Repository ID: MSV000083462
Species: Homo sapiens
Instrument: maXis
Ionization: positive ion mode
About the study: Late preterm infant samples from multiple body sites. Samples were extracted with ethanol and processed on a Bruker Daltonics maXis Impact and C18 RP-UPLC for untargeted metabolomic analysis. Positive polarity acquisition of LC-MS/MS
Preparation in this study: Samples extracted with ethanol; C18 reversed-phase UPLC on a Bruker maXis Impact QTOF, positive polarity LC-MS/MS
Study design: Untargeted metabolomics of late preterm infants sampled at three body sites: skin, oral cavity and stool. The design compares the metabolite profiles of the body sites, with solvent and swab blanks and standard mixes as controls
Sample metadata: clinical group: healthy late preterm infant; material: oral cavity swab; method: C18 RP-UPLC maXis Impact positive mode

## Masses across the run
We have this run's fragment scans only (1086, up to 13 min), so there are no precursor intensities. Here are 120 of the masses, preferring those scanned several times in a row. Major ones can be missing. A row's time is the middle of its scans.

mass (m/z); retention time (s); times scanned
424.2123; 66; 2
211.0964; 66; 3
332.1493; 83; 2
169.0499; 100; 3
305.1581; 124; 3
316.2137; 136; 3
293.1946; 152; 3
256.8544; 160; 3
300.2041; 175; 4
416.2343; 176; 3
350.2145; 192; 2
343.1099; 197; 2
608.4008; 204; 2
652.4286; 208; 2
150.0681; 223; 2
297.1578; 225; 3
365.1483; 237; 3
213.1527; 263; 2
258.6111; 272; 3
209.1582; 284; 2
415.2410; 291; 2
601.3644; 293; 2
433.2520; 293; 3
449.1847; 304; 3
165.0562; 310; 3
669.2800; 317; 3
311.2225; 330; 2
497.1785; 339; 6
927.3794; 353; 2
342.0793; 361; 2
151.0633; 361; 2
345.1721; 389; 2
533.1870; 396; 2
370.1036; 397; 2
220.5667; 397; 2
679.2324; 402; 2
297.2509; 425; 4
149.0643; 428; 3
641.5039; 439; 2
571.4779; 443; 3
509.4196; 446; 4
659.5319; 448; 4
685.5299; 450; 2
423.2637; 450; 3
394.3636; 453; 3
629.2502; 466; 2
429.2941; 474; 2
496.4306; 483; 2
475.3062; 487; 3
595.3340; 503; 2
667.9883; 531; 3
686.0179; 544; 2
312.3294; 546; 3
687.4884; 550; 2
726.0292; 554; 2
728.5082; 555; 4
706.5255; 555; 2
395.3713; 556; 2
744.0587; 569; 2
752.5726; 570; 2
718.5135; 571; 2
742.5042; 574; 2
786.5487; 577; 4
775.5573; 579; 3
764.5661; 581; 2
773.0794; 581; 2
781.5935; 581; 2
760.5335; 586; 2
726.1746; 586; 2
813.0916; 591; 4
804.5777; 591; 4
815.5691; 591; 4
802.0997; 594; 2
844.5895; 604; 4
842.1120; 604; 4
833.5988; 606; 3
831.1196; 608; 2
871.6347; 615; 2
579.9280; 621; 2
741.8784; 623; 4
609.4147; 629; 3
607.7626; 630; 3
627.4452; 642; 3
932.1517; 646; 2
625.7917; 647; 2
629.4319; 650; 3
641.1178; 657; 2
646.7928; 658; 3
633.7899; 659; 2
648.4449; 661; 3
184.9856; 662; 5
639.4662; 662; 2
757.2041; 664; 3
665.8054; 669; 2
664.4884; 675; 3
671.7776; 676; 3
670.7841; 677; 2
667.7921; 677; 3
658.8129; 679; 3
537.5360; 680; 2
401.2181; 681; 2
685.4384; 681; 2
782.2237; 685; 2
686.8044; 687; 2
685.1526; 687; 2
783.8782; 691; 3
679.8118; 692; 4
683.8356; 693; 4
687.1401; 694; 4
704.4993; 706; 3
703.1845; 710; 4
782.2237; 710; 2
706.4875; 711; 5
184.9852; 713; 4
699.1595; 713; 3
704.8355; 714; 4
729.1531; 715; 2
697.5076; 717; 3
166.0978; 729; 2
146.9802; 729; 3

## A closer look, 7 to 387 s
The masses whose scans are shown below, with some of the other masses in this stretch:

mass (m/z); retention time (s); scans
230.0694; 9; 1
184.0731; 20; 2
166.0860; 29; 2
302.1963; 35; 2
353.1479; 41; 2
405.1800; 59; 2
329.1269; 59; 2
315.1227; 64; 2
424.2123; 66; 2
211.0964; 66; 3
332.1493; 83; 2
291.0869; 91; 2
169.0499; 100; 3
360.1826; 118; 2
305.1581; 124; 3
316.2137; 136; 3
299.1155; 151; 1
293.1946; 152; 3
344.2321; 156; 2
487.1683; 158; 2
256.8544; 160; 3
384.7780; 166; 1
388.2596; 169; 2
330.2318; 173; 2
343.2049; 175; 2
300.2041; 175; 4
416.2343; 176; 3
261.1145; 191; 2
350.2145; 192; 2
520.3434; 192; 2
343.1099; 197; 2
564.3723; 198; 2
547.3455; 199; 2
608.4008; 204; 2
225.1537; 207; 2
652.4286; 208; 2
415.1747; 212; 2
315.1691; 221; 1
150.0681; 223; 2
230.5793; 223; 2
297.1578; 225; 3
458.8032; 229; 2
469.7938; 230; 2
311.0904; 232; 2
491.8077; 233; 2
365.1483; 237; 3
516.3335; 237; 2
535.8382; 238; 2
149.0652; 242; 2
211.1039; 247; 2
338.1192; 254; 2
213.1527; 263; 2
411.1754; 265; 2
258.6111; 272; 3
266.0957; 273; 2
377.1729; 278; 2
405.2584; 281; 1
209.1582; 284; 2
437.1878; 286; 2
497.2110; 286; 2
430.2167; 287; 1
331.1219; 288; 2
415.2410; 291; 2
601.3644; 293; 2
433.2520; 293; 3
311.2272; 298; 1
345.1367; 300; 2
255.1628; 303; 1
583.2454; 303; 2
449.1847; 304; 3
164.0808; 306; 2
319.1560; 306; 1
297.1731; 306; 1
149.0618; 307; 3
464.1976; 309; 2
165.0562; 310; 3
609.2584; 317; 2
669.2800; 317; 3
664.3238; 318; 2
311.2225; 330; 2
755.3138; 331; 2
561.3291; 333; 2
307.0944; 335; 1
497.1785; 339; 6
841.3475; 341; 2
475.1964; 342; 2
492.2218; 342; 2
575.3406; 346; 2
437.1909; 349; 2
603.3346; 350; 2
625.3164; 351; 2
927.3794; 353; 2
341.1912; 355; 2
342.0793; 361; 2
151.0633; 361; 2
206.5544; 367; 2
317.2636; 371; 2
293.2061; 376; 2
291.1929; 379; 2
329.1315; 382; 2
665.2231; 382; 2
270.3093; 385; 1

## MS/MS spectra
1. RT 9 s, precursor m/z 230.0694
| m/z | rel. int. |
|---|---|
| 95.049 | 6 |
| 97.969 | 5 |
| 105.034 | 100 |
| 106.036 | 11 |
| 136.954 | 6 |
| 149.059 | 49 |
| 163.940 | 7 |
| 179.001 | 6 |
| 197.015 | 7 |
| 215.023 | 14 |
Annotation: Formula candidates: C8H13N3O3P+ 0.15.

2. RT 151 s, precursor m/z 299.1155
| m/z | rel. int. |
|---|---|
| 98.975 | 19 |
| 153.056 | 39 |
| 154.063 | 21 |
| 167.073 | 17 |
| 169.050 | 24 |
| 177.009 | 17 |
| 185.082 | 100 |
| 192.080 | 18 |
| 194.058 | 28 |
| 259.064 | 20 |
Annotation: Losses from the precursor: C5H8O4 to 167.073, C6H10O4 to 153.056. Fragments: 185.082 C9H13O4+, 169.050 C8H9O4+, 153.056 C8H9O3+. Best ion formula, uncertain: C14H19O7+. Possibly formed in the source.

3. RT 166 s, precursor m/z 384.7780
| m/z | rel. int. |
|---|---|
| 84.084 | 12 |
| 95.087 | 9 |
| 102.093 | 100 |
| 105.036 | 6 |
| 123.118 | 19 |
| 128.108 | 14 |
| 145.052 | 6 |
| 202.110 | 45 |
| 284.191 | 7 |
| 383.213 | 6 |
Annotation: Fragments with one fitting formula: 123.118 C9H15+, 95.087 C7H11+.

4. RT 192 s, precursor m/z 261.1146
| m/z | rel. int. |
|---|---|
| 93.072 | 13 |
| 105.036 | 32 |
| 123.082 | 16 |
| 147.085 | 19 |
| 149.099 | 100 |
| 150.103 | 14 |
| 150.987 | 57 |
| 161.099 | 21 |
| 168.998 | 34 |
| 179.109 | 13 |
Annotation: Fragments with one fitting formula: 93.072 C7H9+.

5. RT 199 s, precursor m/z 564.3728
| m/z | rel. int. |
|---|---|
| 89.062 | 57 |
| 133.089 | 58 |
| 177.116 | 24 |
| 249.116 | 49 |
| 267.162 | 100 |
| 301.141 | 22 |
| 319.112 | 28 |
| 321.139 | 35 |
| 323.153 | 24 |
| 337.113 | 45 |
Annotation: Best ion formula, uncertain: C28H54NO10+. The call may need more than this one scan.

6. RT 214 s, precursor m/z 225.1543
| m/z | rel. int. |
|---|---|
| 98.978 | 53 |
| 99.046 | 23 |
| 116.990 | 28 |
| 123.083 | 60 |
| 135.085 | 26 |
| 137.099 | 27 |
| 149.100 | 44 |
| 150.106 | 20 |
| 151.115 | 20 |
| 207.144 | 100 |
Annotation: Losses from the precursor: H2O to 207.144.

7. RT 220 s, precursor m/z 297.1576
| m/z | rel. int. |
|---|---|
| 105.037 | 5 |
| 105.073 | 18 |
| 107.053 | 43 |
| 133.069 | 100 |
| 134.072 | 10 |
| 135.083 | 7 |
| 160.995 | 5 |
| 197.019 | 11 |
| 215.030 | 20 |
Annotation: Best ion formula, uncertain: C18H21N2O2+. A better scan would help confirm this. Much of the strong signal is not assigned to this ion.

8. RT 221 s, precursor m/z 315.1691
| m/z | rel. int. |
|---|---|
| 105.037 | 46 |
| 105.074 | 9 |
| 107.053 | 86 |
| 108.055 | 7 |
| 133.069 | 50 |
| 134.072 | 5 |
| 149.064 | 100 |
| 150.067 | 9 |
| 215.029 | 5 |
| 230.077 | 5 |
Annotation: Best ion formula, uncertain: C18H23N2O3+. This ion alone may not settle the call. Much of the strong signal is not assigned to this ion.

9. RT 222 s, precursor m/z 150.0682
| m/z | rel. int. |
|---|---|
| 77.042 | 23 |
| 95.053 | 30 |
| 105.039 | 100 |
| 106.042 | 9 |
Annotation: Formula candidates: C4H12N3OS+ 0.09.

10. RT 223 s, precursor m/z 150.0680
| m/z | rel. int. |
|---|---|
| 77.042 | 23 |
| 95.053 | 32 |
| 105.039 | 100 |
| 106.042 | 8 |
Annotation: Best ion formula, uncertain: C7H8N3O+. A better scan would help confirm this. Much of the strong signal is not assigned to this ion.

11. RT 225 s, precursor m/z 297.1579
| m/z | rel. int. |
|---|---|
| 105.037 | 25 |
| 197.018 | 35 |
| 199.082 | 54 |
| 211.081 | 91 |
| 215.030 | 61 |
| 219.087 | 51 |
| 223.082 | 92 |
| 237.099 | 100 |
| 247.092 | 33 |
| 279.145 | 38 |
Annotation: Ion C18H21N2O2+, likely [M+H]+ of C18H20N2O2; structure open. Much of the strong signal is not assigned to this ion.

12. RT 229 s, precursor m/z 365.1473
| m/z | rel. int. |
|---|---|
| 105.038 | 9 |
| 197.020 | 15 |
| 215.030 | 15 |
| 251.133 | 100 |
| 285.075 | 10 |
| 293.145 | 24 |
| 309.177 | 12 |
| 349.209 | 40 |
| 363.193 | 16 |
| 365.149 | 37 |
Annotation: Best ion formula, uncertain: C19H22N2NaO4+. This ion alone may not settle the call.

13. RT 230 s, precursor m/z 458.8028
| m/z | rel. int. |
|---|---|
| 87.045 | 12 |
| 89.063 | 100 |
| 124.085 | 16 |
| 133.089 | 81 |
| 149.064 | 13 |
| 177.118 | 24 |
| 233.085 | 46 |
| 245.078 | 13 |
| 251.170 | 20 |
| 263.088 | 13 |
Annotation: Fragments with one fitting formula: 87.045 C4H7O2+.

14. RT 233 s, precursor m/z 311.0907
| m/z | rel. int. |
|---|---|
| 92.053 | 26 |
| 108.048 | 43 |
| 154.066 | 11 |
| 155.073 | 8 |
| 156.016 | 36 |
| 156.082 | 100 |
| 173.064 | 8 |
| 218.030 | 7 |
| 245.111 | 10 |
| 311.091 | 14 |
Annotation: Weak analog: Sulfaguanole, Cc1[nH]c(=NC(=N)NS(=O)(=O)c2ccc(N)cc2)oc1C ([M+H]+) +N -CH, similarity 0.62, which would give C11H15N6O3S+.

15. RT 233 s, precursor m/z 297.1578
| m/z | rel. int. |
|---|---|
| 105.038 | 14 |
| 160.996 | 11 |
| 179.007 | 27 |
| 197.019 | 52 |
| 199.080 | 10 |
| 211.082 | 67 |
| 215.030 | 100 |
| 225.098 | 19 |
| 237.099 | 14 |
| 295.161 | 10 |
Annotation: Best ion formula, uncertain: C18H21N2O2+. A better scan would help confirm this. Much of the strong signal is not assigned to this ion.

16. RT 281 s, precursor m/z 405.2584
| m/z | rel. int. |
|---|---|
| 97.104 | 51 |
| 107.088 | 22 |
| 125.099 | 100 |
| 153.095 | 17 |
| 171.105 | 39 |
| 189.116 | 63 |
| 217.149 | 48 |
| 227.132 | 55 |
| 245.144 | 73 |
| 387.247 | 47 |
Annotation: Losses from the precursor: H2O to 387.247.

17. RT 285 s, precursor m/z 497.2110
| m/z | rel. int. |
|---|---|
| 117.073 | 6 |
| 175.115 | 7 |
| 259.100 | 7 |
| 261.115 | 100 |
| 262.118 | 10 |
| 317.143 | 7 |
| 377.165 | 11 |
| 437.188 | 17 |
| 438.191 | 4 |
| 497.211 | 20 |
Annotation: Losses from the precursor: C2H4O2 to 437.188. Formula candidates: C27H33N2O5S+ 0.12.

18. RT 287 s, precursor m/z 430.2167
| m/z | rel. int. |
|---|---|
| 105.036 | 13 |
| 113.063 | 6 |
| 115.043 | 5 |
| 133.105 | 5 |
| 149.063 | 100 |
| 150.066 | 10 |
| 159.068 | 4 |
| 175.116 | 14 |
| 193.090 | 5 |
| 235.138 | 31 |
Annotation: Formula candidates: C23H32N3O3S+ 0.25.

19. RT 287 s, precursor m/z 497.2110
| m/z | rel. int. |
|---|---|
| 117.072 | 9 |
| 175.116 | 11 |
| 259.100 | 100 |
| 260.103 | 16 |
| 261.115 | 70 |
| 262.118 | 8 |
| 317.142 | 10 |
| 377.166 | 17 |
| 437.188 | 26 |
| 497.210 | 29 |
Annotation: Losses from the precursor: C2H4O2 to 437.188. Formula candidates: C27H33N2O5S+ 0.13.

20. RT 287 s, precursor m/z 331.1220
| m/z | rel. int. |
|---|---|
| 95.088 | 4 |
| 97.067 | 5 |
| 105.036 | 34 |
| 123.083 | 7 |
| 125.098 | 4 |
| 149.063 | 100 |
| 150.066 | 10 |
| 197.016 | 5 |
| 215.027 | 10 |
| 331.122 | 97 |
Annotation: Best ion formula, uncertain: C18H19O6+. A better scan would help confirm this. Much of the strong signal is not assigned to this ion.

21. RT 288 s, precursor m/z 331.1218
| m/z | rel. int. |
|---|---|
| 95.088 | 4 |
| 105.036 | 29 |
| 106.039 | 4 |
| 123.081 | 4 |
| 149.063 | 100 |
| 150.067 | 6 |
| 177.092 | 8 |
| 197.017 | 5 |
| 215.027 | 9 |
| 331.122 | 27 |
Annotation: Best ion formula, uncertain: C18H19O6+. A better scan would help confirm this. Much of the strong signal is not assigned to this ion.

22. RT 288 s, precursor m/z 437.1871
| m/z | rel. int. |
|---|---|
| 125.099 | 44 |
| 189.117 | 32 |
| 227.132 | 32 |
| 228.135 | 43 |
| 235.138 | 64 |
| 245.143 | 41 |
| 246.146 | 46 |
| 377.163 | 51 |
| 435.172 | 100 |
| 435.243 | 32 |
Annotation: Losses from the precursor: C2H4O2 to 377.163.

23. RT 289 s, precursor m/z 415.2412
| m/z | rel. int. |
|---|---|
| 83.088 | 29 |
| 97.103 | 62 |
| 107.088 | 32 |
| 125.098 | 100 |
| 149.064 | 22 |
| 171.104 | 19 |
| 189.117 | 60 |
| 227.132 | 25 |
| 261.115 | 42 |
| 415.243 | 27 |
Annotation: Fragments with one fitting formula: 125.098 C8H13O+, 97.103 C7H13+.

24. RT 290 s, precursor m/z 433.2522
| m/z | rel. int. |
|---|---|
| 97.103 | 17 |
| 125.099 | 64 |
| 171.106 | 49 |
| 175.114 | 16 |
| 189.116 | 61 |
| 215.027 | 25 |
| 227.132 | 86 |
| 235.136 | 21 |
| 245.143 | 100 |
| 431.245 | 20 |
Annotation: Fragments with one fitting formula: 97.103 C7H13+.

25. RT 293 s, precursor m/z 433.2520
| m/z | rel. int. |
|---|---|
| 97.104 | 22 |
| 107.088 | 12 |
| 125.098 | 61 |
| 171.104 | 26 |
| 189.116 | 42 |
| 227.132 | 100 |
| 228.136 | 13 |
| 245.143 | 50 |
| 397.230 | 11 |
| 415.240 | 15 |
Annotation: Losses from the precursor: H2O to 415.240, 2 H2O to 397.230. Fragments with one fitting formula: 125.098 C8H13O+.

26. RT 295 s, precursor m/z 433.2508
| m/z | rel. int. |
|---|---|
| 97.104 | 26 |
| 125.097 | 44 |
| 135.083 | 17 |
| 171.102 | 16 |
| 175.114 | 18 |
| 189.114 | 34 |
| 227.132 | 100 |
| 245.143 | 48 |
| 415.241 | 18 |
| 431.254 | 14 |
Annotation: Losses from the precursor: H2O to 415.241.

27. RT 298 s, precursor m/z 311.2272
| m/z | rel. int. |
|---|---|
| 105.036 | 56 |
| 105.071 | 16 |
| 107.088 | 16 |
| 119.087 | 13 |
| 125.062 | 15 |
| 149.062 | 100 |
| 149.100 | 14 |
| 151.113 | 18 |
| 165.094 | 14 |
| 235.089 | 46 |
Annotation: Fragments with one fitting formula: 125.062 C7H9O2+, 107.088 C8H11+.

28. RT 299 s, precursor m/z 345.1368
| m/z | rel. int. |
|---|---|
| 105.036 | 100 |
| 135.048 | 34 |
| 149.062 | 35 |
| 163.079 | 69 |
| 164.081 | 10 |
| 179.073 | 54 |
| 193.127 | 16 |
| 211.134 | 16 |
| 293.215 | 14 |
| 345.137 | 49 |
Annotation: Unassigned.

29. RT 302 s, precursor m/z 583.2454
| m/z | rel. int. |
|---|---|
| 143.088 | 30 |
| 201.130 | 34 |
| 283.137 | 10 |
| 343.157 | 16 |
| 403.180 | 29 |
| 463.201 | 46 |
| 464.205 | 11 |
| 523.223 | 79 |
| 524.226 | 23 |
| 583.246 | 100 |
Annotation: Losses from the precursor: C2H4O2 to 523.223, C6H12O6 to 403.180. Formula candidates: C26H39N4O9S+ 0.34.

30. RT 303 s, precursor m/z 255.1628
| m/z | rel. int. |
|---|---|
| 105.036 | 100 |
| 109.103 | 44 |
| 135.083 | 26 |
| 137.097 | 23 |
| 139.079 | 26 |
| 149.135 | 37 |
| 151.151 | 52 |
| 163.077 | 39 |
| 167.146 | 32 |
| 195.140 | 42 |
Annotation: Losses from the precursor: C2H4O2 to 195.140, C6H10O4 to 109.103. Fragments with one fitting formula: 109.103 C8H13+.

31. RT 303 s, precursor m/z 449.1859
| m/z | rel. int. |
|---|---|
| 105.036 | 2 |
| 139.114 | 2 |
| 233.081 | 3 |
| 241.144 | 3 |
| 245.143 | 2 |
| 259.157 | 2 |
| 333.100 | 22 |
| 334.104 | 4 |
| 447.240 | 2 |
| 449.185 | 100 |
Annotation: Unknown.

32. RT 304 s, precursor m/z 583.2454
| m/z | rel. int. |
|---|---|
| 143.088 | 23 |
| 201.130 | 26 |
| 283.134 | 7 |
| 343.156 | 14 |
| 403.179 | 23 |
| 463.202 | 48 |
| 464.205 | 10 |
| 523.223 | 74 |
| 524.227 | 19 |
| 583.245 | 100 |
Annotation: Losses from the precursor: C2H4O2 to 523.223, C6H12O6 to 403.179. Best ion formula, uncertain: C28H39O13+. A better scan would help confirm this.

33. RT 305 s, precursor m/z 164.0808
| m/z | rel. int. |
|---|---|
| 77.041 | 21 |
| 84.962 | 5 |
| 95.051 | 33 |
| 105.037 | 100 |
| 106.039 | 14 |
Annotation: Best ion formula, uncertain: C10H11O2+. The selected precursor is its M+1 isotope peak.

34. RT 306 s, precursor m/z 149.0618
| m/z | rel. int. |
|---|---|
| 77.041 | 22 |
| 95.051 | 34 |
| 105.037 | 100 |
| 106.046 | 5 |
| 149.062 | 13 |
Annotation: Ion formula C9H9O2+; adduct and structure open. A better scan would help confirm this. Much of the strong signal is not assigned to this ion.

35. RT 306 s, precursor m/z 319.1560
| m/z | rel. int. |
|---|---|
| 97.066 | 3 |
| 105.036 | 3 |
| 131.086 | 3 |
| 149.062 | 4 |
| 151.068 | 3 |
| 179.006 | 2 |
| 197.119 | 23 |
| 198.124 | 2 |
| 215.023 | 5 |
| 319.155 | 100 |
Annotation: Ion C16H24NaO5+, likely [M+Na]+ of C16H24O5; structure open. A better scan would help confirm this.
Structure candidates for C16H24O5 [M+Na]+, most likely first:
- 2-[2-(2-propoxyethoxy)ethoxy]ethyl benzoate, CCCOCCOCCOCCOC(=O)c1ccccc1 (in silico): 11%
- 2-[2-(2-propan-2-yloxyethoxy)ethoxy]ethyl benzoate, CC(C)OCCOCCOCCOC(=O)c1ccccc1: 10%
- none of these: 79%

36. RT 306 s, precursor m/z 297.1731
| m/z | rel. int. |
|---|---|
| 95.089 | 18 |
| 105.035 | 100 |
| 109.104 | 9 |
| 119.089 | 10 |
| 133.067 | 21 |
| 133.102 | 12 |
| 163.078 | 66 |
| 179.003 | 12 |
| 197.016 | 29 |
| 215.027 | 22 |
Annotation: Comes out with scan 35, and together they fit one molecule, C16H24O5, as [M+Na]+ there and [M+H]+ here. That would make the ion C16H25O5+.

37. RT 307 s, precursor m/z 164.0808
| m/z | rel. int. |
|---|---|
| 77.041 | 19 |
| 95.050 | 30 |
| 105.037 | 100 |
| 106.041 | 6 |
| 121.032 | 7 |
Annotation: Best ion formula, uncertain: C10H11O2+. The selected precursor is its M+1 isotope peak.

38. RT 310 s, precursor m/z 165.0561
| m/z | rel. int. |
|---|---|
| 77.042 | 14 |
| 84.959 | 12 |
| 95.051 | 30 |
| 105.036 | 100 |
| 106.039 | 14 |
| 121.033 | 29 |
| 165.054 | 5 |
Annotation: Losses from the precursor: C2H4O2 to 105.036. Ion formula C9H9O3+; adduct and structure open. A better scan would help confirm this. Much of the strong signal is not assigned to this ion.

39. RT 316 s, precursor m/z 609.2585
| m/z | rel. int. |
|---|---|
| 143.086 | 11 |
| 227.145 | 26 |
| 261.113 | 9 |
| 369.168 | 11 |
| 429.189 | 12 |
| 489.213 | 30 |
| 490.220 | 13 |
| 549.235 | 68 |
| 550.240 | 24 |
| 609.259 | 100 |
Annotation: Losses from the precursor: C2H4O2 to 549.235. Ion C28H42NaO13+, likely [M+Na]+ of C28H42O13; structure open. A better scan would help confirm this.

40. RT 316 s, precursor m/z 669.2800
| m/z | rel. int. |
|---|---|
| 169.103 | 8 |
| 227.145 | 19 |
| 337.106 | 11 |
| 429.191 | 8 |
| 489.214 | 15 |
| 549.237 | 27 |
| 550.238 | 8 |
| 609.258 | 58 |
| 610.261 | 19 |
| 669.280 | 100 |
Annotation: Losses from the precursor: C2H4O2 to 609.258, C6H12O6 to 489.214. Peaks explained: 429.191 C22H30NaO7+, 227.145 C16H19O+, 169.103 C13H13+. Best ion formula, uncertain: C30H46NaO15+.

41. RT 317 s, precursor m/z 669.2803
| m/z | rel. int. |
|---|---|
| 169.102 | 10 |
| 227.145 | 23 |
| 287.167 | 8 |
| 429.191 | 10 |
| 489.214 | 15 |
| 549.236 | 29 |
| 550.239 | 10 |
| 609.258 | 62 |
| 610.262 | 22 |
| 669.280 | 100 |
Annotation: Losses from the precursor: C2H4O2 to 609.258, C6H12O6 to 489.214. Best ion formula, uncertain: C30H46NaO15+. A better scan would help confirm this.

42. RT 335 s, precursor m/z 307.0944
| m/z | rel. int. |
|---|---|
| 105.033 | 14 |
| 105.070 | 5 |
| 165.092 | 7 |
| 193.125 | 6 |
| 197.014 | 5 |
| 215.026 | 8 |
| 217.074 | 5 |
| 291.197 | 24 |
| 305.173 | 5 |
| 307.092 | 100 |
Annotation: Ion formula C17H16NaO4+; adduct and structure open. This ion alone may not settle the call.

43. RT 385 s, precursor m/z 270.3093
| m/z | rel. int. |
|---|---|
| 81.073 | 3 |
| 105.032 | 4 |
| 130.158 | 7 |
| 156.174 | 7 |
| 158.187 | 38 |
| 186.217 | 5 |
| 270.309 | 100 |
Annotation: Not annotated.

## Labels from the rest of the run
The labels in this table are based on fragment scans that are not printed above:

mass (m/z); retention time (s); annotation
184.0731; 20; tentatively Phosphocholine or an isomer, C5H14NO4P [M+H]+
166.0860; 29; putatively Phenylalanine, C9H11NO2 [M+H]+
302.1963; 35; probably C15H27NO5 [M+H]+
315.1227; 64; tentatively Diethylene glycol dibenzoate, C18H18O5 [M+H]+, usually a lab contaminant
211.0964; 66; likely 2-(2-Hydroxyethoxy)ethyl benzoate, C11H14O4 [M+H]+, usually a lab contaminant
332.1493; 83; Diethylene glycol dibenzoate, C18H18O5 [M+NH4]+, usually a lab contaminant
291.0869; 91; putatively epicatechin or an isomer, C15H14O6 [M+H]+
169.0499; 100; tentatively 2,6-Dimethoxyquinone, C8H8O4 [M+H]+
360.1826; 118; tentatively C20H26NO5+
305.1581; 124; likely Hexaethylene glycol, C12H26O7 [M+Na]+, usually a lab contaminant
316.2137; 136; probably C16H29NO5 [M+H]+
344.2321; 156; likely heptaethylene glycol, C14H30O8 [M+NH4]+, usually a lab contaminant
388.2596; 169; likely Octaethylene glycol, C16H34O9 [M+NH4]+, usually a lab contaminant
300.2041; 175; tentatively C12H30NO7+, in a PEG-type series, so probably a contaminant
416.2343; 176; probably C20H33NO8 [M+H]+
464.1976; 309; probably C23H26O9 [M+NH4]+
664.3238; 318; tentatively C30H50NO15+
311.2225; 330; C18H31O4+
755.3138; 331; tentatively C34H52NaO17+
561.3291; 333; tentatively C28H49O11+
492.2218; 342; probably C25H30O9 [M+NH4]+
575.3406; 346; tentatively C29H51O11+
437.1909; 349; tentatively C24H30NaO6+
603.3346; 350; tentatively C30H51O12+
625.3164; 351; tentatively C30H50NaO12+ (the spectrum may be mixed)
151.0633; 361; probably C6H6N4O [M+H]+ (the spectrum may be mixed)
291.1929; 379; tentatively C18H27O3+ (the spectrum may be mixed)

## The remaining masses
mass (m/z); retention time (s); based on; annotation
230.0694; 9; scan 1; unlabelled
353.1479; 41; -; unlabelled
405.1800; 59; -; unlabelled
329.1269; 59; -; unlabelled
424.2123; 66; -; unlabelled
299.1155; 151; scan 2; tentatively C14H19O7+
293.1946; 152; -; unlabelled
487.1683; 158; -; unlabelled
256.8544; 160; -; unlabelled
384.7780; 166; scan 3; unlabelled
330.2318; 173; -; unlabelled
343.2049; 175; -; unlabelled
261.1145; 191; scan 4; unlabelled
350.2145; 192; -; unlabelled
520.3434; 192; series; likely a PEG-type polymer or detergent, in a series with steps of C2H4O
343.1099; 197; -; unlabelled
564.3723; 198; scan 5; tentatively C28H54NO10+, in a PEG-type series, so probably a contaminant
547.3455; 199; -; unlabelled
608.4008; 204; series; likely a PEG-type polymer or detergent, in a series with steps of C2H4O
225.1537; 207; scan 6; unlabelled
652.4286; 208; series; likely a PEG-type polymer or detergent, in a series with steps of C2H4O
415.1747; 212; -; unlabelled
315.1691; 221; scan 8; tentatively C18H23N2O3+ (the spectrum may be mixed)
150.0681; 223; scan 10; tentatively C7H8N3O+ (the spectrum may be mixed)
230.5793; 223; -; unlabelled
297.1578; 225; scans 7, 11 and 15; probably C18H20N2O2 [M+H]+ (the spectrum may be mixed)
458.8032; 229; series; likely a PEG-type polymer or detergent, in a series with steps of C2H4O
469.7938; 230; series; likely a PEG-type polymer or detergent, in a series with steps of C2H4O
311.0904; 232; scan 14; unlabelled
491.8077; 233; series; likely a PEG-type polymer or detergent, in a series with steps of C2H4O
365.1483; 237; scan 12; tentatively C19H22N2NaO4+
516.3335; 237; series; likely a PEG-type polymer or detergent, in a series with steps of C2H4O
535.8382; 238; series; likely a PEG-type polymer or detergent, in a series with steps of C2H4O
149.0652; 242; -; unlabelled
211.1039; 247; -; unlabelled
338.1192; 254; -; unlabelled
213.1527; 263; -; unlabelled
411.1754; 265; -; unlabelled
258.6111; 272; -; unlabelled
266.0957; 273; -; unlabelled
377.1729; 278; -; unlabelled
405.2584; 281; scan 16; unlabelled
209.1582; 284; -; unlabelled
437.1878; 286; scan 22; unlabelled
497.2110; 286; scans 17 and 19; unlabelled
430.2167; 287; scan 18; unlabelled
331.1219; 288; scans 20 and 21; tentatively C18H19O6+ (the spectrum may be mixed)
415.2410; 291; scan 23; unlabelled
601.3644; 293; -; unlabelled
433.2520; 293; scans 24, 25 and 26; unlabelled
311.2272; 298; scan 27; unlabelled
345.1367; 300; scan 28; unlabelled
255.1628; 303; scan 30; unlabelled
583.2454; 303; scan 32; tentatively C28H39O13+
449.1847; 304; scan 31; unlabelled
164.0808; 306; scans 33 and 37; perhaps an isotope peak of C10H11O2+
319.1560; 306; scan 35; probably C16H24O5 [M+Na]+
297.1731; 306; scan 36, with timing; probably [M+H]+ of the molecule that gives 319.1560 (C16H24O5)
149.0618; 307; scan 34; probably C9H9O2+ (the spectrum may be mixed)
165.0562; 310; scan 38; probably C9H9O3+ (the spectrum may be mixed)
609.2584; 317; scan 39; probably C28H42O13 [M+Na]+
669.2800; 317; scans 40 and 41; tentatively C30H46NaO15+
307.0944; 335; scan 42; probably C17H16NaO4+
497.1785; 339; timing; probably [M+Na]+ of the molecule that gives 492.2218 (C25H30O9)
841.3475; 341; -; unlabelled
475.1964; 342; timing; probably [M+H]+ of the molecule that gives 492.2218 (C25H30O9)
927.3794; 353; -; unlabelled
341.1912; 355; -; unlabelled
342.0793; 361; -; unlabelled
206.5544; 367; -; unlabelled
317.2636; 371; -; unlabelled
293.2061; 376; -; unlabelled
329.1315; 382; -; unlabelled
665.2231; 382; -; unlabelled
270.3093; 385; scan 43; unlabelled

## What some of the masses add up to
- At 306 s, 2 masses probably come from one molecule, C16H24O5: 319.1560 [M+Na]+ and 297.1731 [M+H]+.
- At 342 s, 3 masses probably come from one molecule, C25H30O9: 492.2218 [M+NH4]+, 475.1964 [M+H]+ and 497.1785 [M+Na]+.